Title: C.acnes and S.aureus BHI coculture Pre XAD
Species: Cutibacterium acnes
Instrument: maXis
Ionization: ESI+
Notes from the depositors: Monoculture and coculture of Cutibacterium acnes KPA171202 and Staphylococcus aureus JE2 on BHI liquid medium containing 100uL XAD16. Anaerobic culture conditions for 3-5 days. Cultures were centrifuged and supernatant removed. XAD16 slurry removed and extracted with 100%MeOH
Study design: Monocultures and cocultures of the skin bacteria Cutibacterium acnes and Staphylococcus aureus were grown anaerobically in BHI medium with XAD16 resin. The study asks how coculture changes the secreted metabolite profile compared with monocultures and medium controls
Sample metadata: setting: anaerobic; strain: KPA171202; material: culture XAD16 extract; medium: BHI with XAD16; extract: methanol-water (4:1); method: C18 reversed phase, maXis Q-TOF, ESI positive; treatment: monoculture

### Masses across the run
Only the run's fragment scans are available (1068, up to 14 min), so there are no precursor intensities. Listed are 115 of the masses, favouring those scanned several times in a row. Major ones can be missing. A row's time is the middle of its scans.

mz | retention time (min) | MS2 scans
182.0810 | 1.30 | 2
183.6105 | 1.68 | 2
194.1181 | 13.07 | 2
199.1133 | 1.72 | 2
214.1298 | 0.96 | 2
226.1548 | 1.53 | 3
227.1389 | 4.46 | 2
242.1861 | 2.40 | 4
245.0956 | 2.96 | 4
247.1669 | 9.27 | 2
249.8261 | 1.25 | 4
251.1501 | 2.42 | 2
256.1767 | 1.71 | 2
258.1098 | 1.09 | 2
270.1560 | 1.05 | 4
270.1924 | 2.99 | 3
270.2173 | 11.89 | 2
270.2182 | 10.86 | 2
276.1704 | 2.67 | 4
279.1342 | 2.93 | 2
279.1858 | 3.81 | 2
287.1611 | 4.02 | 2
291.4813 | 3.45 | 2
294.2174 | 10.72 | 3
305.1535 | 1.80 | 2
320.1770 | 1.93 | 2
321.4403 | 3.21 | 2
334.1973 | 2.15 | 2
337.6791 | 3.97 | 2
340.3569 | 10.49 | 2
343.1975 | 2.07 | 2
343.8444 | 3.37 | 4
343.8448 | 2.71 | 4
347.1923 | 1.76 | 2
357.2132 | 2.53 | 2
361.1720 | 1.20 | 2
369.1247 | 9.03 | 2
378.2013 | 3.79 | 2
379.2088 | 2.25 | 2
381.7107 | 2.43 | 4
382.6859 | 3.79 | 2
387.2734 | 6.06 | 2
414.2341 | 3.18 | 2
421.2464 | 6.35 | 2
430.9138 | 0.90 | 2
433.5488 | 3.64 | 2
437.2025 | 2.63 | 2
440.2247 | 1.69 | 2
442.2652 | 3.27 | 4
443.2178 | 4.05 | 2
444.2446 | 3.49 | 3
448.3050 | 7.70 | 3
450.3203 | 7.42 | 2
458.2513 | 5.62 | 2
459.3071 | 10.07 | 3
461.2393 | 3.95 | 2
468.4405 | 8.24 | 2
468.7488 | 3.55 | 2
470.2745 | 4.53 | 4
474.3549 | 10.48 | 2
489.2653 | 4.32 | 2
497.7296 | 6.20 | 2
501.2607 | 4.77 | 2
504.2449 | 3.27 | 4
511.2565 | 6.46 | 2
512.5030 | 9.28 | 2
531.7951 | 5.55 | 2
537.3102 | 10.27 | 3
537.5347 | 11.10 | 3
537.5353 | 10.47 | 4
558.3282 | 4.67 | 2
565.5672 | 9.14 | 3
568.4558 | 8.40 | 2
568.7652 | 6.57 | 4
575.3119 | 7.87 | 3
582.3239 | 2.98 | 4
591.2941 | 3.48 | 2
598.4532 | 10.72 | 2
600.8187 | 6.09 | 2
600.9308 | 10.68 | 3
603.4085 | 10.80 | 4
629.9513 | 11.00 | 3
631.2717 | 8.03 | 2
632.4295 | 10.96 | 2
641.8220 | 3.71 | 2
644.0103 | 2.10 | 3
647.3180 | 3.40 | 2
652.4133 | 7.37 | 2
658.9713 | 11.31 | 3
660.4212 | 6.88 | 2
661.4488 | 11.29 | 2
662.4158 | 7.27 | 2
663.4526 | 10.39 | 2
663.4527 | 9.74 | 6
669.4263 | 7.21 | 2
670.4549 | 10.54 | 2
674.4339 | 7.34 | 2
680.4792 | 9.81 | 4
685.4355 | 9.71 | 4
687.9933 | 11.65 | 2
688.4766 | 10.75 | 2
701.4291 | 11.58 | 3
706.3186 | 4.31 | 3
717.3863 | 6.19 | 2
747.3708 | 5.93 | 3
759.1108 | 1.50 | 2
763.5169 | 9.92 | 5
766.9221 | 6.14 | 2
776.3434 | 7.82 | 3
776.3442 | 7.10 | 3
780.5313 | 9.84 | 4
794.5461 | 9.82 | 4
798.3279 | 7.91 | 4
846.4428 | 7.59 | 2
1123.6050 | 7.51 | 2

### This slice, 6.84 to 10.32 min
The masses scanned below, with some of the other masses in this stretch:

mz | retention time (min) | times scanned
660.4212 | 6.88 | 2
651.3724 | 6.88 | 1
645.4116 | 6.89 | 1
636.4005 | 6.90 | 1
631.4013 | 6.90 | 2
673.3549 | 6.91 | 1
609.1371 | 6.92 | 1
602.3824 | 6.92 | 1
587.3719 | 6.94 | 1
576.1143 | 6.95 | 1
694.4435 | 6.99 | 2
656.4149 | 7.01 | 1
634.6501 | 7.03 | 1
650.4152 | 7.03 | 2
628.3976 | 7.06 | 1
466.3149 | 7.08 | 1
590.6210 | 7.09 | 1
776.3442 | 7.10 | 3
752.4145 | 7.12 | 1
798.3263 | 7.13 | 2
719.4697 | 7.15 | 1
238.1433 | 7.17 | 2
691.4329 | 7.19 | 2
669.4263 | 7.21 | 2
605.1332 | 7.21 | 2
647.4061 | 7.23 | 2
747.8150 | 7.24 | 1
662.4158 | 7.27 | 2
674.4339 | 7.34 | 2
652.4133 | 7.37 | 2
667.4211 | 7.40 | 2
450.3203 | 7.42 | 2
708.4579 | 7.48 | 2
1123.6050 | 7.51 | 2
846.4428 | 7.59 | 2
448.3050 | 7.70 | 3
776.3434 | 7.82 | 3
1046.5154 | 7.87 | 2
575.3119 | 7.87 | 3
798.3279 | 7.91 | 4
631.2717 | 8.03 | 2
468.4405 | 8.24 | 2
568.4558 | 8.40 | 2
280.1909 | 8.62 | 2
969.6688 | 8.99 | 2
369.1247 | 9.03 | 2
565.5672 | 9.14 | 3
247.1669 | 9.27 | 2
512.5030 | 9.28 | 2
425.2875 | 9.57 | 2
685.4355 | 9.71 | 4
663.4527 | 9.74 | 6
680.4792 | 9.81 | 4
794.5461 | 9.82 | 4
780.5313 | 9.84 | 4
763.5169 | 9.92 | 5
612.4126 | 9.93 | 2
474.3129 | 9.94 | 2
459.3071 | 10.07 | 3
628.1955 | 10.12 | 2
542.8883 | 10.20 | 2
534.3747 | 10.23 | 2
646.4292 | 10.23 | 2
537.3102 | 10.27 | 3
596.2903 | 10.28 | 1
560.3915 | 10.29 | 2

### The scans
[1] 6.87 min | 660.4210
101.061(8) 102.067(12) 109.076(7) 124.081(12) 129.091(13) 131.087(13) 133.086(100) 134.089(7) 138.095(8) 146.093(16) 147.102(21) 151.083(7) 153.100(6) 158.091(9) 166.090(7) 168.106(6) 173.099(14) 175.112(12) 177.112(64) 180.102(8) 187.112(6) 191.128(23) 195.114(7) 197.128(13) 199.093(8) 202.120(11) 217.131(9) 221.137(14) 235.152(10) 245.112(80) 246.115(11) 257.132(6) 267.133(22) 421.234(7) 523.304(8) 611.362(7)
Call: Fragments with one fitting formula: 109.076 C6H9N2+, 101.061 C5H9O2+. No formula scored well. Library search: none.

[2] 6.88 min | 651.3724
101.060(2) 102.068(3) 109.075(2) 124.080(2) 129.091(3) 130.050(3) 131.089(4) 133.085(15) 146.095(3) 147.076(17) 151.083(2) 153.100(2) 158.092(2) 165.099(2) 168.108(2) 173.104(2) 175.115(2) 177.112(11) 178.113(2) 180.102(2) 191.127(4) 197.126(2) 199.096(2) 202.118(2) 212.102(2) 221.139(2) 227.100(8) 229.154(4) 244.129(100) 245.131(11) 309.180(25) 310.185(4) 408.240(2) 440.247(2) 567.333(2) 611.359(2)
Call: Composition C31H51N6O9+; not identified further. A better scan would help confirm this.
Peak formulas, by exact mass: 309.180 C16H25N2O4+ | 244.129 C10H18N3O4+ | 147.076 C5H11N2O3+

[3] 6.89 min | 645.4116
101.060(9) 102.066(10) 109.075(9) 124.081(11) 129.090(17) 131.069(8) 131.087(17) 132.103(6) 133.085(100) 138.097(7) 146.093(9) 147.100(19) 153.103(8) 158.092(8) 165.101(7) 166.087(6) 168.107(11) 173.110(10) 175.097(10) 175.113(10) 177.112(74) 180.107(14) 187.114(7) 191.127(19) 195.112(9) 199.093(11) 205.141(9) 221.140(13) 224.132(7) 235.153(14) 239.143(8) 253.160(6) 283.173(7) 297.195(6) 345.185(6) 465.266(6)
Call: Fragments with one fitting formula: 132.103 C6H14NO2+. No formula scored well. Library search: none.

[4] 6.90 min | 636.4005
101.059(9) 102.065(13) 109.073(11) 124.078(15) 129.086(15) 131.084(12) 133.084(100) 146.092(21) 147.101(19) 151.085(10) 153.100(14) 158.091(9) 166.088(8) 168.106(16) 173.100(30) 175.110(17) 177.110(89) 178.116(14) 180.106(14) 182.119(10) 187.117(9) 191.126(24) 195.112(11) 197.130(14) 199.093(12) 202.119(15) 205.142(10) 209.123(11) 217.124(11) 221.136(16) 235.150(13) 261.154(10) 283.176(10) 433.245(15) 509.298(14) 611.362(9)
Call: Fragments with one fitting formula: 166.088 C9H12NO2+, 146.092 C5H12N3O2+, 102.065 C3H8N3O+. No formula scored well. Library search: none.

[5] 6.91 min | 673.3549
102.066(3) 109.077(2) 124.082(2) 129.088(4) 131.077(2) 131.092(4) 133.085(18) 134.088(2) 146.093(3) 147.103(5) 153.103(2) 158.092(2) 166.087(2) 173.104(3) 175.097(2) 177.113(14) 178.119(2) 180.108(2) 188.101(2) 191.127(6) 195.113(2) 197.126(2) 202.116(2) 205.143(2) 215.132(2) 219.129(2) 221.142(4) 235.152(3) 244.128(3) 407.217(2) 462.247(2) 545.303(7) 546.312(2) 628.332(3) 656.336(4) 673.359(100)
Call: C31H50N6NaO9+; most likely C31H50N6O9 as [M+Na]+. No structure assigned. A better scan would help confirm this.
Peak formulas, by exact mass: 673.359 C31H50N6NaO9+ precursor | 628.332 C30H47N5NaO8+ (CH3NO lost) | 221.142 C13H19NO2+• | 202.116 C6H17N3NaO3+ | 195.113 C10H15N2O2+ | 188.101 C5H15N3NaO3+ | 178.119 C6H16N3O3+ | 166.087 C9H12NO2+ | 153.103 C8H13N2O+ | 147.103 C7H15O3+ | 131.092 C4H11N4O+ | 109.077 C6H9N2+ | 102.066 C3H8N3O+

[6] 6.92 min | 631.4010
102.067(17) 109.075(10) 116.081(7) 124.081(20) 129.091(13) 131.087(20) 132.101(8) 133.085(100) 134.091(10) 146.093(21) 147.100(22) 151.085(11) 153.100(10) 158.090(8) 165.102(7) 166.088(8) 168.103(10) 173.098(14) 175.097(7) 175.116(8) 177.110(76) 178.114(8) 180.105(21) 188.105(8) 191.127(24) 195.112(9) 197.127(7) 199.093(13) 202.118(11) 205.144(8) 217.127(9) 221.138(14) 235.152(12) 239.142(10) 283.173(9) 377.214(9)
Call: Fragments with one fitting formula: 131.087 C10H11+, 116.081 C4H10N3O+. No formula scored well. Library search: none.

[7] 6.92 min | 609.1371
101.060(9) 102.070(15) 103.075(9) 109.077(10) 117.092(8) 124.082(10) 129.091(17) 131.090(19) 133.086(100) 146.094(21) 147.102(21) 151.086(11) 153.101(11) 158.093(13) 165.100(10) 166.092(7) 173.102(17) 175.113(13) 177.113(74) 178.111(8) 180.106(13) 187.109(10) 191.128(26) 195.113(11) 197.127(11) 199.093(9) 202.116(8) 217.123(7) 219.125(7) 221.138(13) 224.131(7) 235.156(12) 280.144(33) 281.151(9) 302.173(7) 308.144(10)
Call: Fragments with one fitting formula: 173.102 C6H13N4O2+, 117.092 C6H13O2+, 109.077 C6H9N2+. No formula scored well. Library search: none.

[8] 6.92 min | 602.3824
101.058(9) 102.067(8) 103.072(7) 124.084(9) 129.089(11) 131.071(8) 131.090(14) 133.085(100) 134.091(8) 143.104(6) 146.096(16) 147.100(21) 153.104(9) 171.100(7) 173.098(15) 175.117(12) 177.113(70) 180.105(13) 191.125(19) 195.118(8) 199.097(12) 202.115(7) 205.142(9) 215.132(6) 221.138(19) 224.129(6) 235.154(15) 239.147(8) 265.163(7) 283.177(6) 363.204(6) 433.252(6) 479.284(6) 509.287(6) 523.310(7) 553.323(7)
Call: Fragments with one fitting formula: 153.104 C8H13N2O+. No formula scored well. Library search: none.

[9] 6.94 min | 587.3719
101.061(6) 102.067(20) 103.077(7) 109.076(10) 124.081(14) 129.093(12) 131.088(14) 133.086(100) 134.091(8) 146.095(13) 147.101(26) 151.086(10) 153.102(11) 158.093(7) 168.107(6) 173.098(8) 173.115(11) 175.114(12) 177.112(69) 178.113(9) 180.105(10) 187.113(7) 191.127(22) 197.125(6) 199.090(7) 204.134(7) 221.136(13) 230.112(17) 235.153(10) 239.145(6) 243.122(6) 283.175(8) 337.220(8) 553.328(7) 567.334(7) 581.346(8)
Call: Fragments with one fitting formula: 109.076 C6H9N2+, 103.077 C5H11O2+. No formula scored well. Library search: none.

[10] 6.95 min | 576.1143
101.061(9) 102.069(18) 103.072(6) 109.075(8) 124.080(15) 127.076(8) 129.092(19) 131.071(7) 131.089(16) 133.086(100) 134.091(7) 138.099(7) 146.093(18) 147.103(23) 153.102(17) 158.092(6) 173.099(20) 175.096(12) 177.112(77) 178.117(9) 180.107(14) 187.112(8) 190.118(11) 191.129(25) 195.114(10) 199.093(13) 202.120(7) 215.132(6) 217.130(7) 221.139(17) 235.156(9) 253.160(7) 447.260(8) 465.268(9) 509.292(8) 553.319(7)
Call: Fragments with one fitting formula: 131.071 C6H11O3+, 101.061 C5H9O2+. No formula scored well. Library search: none.

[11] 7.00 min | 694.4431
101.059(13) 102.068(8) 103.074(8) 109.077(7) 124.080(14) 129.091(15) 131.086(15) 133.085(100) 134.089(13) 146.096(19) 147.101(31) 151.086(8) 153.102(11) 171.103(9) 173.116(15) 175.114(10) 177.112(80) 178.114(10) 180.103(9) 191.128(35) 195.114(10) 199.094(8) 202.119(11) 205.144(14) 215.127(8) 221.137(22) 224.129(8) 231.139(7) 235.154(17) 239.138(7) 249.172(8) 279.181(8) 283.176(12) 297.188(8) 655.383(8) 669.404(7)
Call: Fragments with one fitting formula: 146.096 C10H12N+, 131.086 C10H11+, 109.077 C6H9N2+. No formula scored well. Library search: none.

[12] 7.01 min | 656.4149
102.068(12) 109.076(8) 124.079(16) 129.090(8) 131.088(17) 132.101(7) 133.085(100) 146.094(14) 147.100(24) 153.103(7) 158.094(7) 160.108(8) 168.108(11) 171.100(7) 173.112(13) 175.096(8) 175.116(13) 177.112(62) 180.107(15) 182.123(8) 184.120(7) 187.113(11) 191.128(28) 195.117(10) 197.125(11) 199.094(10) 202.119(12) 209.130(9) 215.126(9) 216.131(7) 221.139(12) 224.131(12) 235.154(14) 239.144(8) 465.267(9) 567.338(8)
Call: Tentative composition C31H62NO13+. A better scan would help confirm this.
Peak formulas, by exact mass: 567.338 C27H51O12+ (C4H11NO lost) | 465.267 C22H41O10+ (C9H21NO3 lost) | 239.144 C17H19O+ | 235.154 C11H23O5+ | 221.139 C10H21O5+ | 195.117 C15H15+ | 191.128 C9H19O4+ | 187.113 C13H15O+ | 177.112 C8H17O4+ | 175.096 C8H15O4+ | 133.085 C6H13O3+

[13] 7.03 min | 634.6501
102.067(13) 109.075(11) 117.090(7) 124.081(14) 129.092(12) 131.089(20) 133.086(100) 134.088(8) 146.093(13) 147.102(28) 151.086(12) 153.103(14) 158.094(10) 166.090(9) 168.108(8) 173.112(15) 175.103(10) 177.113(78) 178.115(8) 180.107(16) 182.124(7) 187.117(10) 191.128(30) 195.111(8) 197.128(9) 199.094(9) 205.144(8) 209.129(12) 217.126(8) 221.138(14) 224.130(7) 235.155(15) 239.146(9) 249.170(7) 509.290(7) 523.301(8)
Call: Fragments with one fitting formula: 153.103 C8H13N2O+, 147.102 C7H15O3+. No formula scored well. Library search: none.

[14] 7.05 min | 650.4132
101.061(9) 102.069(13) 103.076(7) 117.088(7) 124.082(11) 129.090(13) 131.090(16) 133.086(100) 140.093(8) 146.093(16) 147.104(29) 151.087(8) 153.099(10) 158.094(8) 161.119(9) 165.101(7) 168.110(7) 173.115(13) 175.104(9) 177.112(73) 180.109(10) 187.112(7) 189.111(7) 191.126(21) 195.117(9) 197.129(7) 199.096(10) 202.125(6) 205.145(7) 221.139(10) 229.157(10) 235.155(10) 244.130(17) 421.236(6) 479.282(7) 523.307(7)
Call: Fragments with one fitting formula: 140.093 C5H10N5+, 103.076 C5H11O2+. No formula scored well. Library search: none.

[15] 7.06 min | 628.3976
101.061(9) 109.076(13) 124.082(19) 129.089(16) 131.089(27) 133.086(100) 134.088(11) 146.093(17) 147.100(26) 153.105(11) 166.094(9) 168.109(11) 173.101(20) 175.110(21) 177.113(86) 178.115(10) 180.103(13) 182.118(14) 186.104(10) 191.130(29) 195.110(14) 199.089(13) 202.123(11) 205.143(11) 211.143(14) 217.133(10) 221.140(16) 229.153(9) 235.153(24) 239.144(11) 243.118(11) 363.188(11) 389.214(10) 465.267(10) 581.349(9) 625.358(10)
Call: Fragments with one fitting formula: 109.076 C6H9N2+, 101.061 C5H9O2+. No formula scored well. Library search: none.

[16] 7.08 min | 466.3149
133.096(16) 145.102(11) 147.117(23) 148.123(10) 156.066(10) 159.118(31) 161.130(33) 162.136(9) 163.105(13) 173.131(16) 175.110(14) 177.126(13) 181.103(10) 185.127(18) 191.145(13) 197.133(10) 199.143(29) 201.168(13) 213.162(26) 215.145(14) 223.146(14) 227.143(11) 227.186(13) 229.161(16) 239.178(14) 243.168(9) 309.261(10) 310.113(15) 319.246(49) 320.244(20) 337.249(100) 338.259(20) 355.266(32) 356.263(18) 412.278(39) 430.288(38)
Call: Likely glycocholic acid, CC(CCC(=O)NCC(=O)O)C1CCC2C3C(O)CC4CC(O)CCC4(C)C3CC(O)C12C or a close isomer (C26H43NO6, [M+H]+).

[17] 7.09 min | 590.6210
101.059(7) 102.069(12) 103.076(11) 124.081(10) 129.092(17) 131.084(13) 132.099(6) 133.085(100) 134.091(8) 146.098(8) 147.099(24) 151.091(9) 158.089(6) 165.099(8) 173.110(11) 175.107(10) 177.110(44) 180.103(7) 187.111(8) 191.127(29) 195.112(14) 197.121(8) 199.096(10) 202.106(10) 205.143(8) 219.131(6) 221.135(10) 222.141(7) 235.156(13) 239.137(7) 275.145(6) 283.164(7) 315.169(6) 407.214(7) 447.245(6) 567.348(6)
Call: Fragments with one fitting formula: 146.098 C10H12N+, 129.092 C7H13O2+. No formula scored well. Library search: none.

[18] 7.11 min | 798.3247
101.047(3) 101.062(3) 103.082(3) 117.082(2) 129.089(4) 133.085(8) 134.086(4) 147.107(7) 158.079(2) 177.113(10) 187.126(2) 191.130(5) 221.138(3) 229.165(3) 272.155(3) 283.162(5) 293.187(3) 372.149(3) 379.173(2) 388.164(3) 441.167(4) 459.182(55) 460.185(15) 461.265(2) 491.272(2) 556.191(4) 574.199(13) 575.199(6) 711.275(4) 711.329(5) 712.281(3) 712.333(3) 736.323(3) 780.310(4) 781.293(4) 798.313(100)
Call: C35H49N7NaO13+; most likely C35H49N7O13 as [M+Na]+. No structure assigned. This ion alone may not settle the call.
Peak formulas, by exact mass: 711.329 C33H48N6NaO10+ (C2HNO3 lost) | 191.130 C10H15N4+ | 133.085 C6H13O3+

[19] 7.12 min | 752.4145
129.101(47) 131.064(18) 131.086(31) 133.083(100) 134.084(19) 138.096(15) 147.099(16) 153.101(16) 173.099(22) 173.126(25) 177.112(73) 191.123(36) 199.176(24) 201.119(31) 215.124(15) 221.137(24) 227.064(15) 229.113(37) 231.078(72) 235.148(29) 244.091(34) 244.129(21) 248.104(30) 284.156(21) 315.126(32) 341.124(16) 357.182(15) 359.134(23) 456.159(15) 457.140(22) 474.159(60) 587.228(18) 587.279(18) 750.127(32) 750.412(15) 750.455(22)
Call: Fragments with one fitting formula: 131.086 C10H11+. No formula scored well. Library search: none.

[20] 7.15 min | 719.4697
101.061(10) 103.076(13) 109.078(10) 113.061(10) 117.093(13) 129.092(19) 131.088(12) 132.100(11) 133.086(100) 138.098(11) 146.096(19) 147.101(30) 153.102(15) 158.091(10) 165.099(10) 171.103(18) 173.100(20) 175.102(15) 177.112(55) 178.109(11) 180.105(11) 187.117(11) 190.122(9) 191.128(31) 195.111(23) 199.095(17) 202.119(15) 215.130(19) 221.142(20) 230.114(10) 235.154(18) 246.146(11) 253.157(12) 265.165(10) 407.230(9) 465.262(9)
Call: Fragments with one fitting formula: 129.092 C7H13O2+, 113.061 C6H9O2+, 101.061 C5H9O2+. No formula scored well. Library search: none.

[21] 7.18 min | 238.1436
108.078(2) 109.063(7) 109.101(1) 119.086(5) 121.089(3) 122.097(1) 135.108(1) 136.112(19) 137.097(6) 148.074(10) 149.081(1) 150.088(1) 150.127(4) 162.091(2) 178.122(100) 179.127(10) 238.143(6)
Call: C13H20NO3+; most likely C13H19NO3 as [M+H]+. No structure assigned.
Peak formulas, by exact mass: 238.143 C13H20NO3+ precursor | 178.122 C11H16NO+ (C2H4O2 lost) | 137.097 C9H13O+ (C4H7NO2 lost) | 136.112 C9H14N+ (C4H6O3 lost) | 119.086 C9H11+ (C4H9NO3 lost)

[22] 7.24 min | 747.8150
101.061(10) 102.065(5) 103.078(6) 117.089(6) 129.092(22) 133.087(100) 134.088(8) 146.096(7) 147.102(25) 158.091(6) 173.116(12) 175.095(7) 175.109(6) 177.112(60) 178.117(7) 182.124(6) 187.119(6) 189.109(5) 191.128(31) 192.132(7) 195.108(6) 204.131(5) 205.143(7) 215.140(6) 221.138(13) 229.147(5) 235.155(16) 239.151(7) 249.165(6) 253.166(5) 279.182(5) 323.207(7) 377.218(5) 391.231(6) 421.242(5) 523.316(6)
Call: Fragments with one fitting formula: 102.065 C3H8N3O+, 101.061 C5H9O2+. No formula scored well. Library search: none.

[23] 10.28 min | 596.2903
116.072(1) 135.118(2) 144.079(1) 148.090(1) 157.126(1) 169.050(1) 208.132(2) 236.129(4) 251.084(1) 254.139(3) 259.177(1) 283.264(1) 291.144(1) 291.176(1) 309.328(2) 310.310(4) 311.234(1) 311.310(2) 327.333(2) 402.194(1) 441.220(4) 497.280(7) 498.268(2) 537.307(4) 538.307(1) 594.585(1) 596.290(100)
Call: Fragments with one fitting formula: 135.118 C10H15+, 116.072 C5H10NO2+. No formula scored well. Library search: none.

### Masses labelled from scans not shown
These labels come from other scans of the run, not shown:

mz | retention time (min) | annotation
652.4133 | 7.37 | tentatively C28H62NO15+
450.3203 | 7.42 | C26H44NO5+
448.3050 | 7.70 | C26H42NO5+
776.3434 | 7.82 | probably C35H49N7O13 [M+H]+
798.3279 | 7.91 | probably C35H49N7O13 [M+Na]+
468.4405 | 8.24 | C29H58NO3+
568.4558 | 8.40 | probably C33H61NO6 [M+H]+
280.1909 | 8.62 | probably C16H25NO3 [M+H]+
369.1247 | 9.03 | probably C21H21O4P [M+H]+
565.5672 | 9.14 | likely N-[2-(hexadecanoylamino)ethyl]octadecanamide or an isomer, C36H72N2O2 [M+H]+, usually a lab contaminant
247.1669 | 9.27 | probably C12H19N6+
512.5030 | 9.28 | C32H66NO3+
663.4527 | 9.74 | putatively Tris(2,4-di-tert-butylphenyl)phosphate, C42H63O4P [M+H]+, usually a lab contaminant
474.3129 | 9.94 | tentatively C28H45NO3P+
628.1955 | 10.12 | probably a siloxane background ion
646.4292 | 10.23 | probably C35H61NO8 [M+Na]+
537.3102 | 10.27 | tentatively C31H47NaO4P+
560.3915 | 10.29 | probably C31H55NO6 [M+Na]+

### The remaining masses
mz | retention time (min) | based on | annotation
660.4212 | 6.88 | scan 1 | no label
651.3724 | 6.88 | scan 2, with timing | probably [M+H]+ of the molecule that gives 673.3549 (C31H50N6O9)
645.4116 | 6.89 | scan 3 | no label
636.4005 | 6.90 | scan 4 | no label
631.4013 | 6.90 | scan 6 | no label
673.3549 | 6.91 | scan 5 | probably C31H50N6O9 [M+Na]+
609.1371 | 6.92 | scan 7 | no label
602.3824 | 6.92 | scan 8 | no label
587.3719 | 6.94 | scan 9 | no label
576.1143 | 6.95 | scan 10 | no label
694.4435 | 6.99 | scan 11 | no label
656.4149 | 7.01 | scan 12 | tentatively C31H62NO13+
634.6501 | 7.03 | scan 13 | no label
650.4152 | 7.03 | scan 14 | no label
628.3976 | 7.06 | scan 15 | no label
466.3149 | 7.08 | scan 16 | likely glycocholic acid or an isomer, C26H43NO6 [M+H]+
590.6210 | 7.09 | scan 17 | no label
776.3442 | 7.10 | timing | probably [M+H]+ of the molecule that gives 798.3263 (C35H49N7O13)
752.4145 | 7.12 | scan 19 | no label
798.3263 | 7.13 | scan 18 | probably C35H49N7O13 [M+Na]+
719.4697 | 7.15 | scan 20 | no label
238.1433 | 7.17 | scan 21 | probably C13H19NO3 [M+H]+
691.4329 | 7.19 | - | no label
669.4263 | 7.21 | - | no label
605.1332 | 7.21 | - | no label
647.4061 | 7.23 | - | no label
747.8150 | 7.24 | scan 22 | no label
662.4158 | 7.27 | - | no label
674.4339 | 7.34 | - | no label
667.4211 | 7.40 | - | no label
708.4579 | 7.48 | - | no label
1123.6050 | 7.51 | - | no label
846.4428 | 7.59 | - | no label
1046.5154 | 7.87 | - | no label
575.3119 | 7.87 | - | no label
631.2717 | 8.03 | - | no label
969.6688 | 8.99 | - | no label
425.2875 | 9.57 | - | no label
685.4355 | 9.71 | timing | probably [M+Na]+ of the molecule that gives 663.4527 (putatively Tris(2,4-di-tert-butylphenyl)phosphate), usually a lab contaminant
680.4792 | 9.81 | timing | probably [M+NH4]+ of the molecule that gives 663.4527 (putatively Tris(2,4-di-tert-butylphenyl)phosphate), usually a lab contaminant
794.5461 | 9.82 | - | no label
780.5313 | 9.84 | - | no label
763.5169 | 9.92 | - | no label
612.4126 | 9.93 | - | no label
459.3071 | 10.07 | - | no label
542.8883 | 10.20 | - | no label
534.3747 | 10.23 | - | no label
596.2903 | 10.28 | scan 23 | no label

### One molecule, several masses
- At 6.91 min, 2 masses probably come from one molecule, C31H50N6O9: 673.3549 [M+Na]+ and 651.3724 [M+H]+.
- At 7.13 min, 2 masses probably come from one molecule, C35H49N7O13: 798.3263 [M+Na]+ and 776.3442 [M+H]+.
- At 9.74 min, 3 masses probably come from one molecule, putatively Tris(2,4-di-tert-butylphenyl)phosphate (C42H63O4P), usually a lab contaminant: 663.4527 [M+H]+, 685.4355 [M+Na]+ and 680.4792 [M+NH4]+.